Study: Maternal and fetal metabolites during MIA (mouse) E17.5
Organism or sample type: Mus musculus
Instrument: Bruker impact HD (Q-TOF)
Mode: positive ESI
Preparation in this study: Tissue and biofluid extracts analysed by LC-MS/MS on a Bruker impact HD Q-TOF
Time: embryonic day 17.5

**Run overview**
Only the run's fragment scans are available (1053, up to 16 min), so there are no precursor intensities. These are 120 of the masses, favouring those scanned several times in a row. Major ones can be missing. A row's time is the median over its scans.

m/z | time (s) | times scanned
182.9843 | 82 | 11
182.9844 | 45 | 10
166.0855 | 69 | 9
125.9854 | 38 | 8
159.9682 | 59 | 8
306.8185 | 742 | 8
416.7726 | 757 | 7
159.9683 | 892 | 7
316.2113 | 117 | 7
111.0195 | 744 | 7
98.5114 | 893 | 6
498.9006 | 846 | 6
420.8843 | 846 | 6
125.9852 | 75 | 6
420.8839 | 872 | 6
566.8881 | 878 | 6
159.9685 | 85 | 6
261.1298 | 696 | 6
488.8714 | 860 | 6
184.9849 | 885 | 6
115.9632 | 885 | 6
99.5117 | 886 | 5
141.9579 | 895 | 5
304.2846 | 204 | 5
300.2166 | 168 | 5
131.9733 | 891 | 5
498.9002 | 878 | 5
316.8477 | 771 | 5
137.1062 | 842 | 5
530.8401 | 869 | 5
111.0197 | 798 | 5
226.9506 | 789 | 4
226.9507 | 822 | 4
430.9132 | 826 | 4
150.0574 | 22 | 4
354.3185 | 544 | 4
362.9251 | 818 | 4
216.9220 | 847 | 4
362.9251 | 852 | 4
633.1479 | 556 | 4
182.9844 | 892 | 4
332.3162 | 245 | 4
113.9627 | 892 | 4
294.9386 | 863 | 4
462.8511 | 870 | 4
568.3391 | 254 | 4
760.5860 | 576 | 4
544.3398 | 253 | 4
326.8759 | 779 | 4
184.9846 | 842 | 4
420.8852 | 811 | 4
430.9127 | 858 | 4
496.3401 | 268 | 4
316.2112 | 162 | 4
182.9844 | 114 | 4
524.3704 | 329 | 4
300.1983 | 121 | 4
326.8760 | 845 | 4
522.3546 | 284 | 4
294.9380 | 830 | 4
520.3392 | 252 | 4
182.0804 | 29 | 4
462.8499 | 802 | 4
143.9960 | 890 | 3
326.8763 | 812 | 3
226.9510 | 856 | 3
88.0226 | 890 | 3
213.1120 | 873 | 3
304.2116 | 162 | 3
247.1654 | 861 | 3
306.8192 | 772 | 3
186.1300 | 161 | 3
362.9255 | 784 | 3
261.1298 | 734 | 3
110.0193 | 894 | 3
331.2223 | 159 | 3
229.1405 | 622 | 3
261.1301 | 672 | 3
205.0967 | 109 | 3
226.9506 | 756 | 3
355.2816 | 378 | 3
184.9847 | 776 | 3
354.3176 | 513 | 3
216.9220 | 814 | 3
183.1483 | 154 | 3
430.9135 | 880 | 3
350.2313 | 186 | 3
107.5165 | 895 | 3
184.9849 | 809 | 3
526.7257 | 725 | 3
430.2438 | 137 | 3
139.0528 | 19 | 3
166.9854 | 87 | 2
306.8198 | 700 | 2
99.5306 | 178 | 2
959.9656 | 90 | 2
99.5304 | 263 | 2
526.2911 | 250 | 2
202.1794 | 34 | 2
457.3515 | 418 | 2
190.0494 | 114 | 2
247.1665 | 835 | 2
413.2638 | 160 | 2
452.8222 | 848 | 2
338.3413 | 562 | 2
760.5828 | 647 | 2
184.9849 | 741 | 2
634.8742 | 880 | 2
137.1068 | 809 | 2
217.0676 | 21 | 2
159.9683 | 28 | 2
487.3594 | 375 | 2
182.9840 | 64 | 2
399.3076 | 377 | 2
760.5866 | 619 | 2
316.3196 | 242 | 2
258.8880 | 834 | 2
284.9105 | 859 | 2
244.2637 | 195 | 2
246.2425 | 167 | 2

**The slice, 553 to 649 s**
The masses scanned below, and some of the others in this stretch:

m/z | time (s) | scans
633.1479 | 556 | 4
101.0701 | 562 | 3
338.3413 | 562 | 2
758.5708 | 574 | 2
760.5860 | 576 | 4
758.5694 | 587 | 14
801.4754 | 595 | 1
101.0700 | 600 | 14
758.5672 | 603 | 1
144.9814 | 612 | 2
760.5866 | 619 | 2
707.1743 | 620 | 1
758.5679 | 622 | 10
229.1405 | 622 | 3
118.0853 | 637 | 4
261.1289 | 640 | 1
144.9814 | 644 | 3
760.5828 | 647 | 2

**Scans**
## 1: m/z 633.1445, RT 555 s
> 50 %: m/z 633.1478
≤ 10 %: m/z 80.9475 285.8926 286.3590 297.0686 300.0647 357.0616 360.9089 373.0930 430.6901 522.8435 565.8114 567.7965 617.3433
Tentative composition C27H30NaO16+.

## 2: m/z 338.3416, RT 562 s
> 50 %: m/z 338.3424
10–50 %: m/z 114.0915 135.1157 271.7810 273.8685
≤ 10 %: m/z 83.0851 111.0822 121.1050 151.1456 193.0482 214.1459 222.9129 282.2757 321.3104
C22H44NO+; most likely C22H43NO as [M+H]+. No structure assigned.

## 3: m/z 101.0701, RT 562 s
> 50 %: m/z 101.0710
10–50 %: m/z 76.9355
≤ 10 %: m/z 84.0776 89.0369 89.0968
Tentative composition C4H9N2O+. This scan alone may not settle the call.

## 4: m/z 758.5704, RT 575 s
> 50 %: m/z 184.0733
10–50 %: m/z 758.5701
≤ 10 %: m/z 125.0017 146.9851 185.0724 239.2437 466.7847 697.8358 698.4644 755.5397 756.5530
A weak lead: PC 34:2, C42H80NO8P, [M+H]+.
Fragment ions:
- 184.0733 = C5H15NO4P+
- 758.5701 = C42H81NO8P+ precursor

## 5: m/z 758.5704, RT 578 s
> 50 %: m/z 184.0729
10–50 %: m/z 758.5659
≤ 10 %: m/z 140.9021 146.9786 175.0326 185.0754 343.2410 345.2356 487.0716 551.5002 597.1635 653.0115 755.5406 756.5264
A weak lead: PC 34:2, C42H80NO8P, [M+H]+.
Fragment ions:
- 184.0729 = C5H15NO4P+
- 758.5659 = C42H81NO8P+ precursor

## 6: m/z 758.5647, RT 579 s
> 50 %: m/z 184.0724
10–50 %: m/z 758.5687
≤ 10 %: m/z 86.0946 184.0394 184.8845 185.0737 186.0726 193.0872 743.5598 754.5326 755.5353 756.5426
A weak lead: PC 34:2, C42H80NO8P, [M+H]+.
Fragment ions:
- 184.0724 = C5H15NO4P+
- 758.5687 = C42H81NO8P+ precursor

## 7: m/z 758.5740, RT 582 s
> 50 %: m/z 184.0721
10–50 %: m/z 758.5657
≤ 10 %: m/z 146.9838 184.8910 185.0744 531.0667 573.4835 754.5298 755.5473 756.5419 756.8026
A weak lead: PC 34:2, C42H80NO8P, [M+H]+.
Fragment ions:
- 184.0721 = C5H15NO4P+
- 758.5657 = C42H81NO8P+ precursor

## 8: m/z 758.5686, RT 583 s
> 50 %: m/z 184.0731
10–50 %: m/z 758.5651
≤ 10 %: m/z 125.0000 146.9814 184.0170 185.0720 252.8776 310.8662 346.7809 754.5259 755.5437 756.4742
A weak lead: PC 34:2, C42H80NO8P, [M+H]+.
Fragment ions:
- 184.0731 = C5H15NO4P+

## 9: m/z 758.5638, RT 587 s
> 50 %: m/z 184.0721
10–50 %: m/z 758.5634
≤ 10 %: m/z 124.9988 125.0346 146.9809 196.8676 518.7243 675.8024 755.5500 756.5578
Likely the lipid PC 34:2 (C42H80NO8P, [M+H]+). This scan alone may not settle the call.
Fragment ions:
- 184.0721 = C5H15NO4P+

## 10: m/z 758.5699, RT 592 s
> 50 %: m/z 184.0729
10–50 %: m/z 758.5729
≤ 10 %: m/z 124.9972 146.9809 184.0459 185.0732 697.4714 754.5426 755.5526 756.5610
Lipid PC 34:2 (C42H80NO8P, [M+H]+); chains and positions are not fixed. This scan alone may not settle the call.
Fragment ions:
- 184.0729 = C5H15NO4P+
- 758.5729 = C42H81NO8P+ precursor

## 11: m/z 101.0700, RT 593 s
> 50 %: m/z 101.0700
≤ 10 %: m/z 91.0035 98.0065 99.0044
Tentative composition C4H9N2O+.

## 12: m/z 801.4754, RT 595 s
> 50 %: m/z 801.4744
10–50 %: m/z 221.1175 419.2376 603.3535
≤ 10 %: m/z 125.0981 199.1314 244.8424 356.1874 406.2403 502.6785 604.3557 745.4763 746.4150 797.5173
[M+Na]+ of C43H70O12; best candidate, uncertain: Trinactin, CCC1CC2CCC(O2)C(C)C(=O)OC(CC)CC2CCC(O2)C(C)C(=O)OC(CC)CC2CCC(O2)C(C)C(=O)OC(C)CC2CCC(O2)C(C)C(=O)O1.

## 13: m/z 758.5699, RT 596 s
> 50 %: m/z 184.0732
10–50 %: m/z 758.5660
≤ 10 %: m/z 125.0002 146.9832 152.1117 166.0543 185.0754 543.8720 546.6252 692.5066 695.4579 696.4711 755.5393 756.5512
A weak lead: PC 34:2, C42H80NO8P, [M+H]+.
Fragment ions:
- 125.0002 = C2H6O4P+
- 146.9832 = C4H4O4P+
- 184.0732 = C5H15NO4P+
- 758.5660 = C42H81NO8P+ precursor

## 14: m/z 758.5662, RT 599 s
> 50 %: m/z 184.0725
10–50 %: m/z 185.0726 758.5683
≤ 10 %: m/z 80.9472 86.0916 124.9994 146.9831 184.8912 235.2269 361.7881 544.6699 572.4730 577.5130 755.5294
A weak lead: PC 34:2, C42H80NO8P, [M+H]+.
Fragment ions:
- 124.9994 = C2H6O4P+
- 146.9831 = C4H4O4P+
- 184.0725 = C5H15NO4P+
- 758.5683 = C42H81NO8P+ precursor

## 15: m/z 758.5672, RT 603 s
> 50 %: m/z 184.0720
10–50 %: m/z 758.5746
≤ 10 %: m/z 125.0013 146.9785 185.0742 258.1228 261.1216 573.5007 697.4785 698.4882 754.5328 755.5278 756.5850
A weak lead: PC 34:2, C42H80NO8P, [M+H]+.
Fragment ions:
- 184.0720 = C5H15NO4P+
- 758.5746 = C42H81NO8P+ precursor

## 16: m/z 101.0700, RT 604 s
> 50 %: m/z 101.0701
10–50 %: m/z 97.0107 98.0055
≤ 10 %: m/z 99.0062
Tentative composition C4H9N2O+.

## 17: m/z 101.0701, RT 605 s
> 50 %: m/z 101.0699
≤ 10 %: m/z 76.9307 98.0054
Tentative composition C4H9N2O+. This scan alone may not settle the call.

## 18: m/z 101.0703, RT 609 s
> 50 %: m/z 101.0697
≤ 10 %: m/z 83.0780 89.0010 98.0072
Tentative composition C4H9N2O+.

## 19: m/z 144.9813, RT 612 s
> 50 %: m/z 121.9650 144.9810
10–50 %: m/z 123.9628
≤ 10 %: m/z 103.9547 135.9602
Likely inorganic or metal-containing ion.

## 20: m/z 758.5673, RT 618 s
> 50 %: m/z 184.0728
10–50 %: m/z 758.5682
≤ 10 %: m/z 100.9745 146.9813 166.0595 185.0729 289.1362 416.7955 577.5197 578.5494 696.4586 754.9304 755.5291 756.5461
C42H81NO8P+; most likely C42H80NO8P as [M+H]+. No structure assigned. Class: Glycerophospholipids.
Fragment ions:
- 184.0728 = C5H15NO4P+
- 758.5682 = C42H81NO8P+ precursor

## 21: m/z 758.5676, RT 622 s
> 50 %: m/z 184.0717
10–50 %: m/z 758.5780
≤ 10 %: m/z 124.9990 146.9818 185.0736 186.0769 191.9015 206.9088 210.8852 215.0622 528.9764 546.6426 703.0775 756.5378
Composition C42H81NO8P+; not identified further. Class: Glycerophospholipids. This scan alone may not settle the call.

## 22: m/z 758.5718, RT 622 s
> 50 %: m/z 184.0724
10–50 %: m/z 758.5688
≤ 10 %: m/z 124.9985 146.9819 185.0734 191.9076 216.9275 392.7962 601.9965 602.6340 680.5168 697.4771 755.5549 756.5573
Likely the lipid PC 34:2 (C42H80NO8P, [M+H]+). This scan alone may not settle the call.
Fragment ions:
- 124.9985 = C2H6O4P+
- 184.0724 = C5H15NO4P+
- 758.5688 = C42H81NO8P+ precursor

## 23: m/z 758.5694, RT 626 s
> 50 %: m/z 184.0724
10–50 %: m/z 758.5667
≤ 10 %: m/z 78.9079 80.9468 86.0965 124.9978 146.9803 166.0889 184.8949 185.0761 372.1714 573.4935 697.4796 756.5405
C42H81NO8P+; most likely C42H80NO8P as [M+H]+. No structure assigned. Class: Glycerophospholipids.
Fragment ions:
- 86.0965 = C5H12N+
- 184.0724 = C5H15NO4P+
- 758.5667 = C42H81NO8P+ precursor

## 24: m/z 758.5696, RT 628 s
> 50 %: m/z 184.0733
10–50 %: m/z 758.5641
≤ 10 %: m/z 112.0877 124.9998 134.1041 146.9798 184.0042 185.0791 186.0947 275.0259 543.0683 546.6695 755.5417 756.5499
C42H81NO8P+; most likely C42H80NO8P as [M+H]+. No structure assigned. Class: Glycerophospholipids.
Fragment ions:
- 124.9998 = C2H6O4P+
- 184.0733 = C5H15NO4P+
- 758.5641 = C42H81NO8P+ precursor

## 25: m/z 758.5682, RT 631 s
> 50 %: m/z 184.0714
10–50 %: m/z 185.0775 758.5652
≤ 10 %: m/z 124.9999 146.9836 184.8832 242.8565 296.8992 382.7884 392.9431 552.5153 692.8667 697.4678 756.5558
Composition C42H81NO8P+; not identified further. This scan alone may not settle the call.

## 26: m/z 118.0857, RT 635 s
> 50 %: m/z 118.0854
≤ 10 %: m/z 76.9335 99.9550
Tentative composition C5H12NO2+. This scan alone may not settle the call.

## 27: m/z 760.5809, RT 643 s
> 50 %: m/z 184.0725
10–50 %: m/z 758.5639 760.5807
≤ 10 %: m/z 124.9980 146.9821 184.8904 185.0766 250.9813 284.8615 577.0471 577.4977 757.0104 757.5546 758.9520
C42H83NO8P+; most likely C42H82NO8P as [M+H]+. No structure assigned. Class: Glycerophospholipids. This scan alone may not settle the call.
Fragment ions:
- 184.0725 = C5H15NO4P+
- 760.5807 = C42H83NO8P+ precursor

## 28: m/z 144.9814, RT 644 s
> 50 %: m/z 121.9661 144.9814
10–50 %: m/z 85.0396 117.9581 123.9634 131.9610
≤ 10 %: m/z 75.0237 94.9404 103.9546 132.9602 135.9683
Likely inorganic or metal-containing ion. This scan alone may not settle the call.

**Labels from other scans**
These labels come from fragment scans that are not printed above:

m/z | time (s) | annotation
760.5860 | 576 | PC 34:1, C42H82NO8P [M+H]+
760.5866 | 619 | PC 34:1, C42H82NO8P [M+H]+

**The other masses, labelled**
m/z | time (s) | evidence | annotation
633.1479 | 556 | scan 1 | tentatively C27H30NaO16+
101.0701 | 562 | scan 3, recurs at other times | tentatively C4H9N2O+ (perhaps background, or a peak's tail)
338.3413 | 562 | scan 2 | probably C22H43NO [M+H]+
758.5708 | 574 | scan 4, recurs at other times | tentatively PC 34:2, C42H80NO8P [M+H]+ (perhaps background, or a peak's tail)
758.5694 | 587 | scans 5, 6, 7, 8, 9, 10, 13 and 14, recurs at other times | likely PC 34:2, C42H80NO8P [M+H]+ (perhaps background, or a peak's tail)
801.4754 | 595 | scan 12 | tentatively Trinactin, C43H70O12 [M+Na]+
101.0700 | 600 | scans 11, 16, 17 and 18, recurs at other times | tentatively C4H9N2O+ (perhaps background, or a peak's tail)
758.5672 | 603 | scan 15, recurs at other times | tentatively PC 34:2, C42H80NO8P [M+H]+ (perhaps background, or a peak's tail)
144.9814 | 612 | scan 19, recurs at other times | probably an inorganic or metal-containing ion (perhaps background, or a peak's tail)
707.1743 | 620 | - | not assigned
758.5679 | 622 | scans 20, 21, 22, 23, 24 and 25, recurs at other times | likely PC 34:2, C42H80NO8P [M+H]+ (perhaps background, or a peak's tail)
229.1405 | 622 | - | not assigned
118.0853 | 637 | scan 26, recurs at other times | tentatively C5H12NO2+ (perhaps background, or a peak's tail)
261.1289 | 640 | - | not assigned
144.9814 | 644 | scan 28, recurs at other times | probably an inorganic or metal-containing ion (perhaps background, or a peak's tail)
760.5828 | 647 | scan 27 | probably C42H82NO8P [M+H]+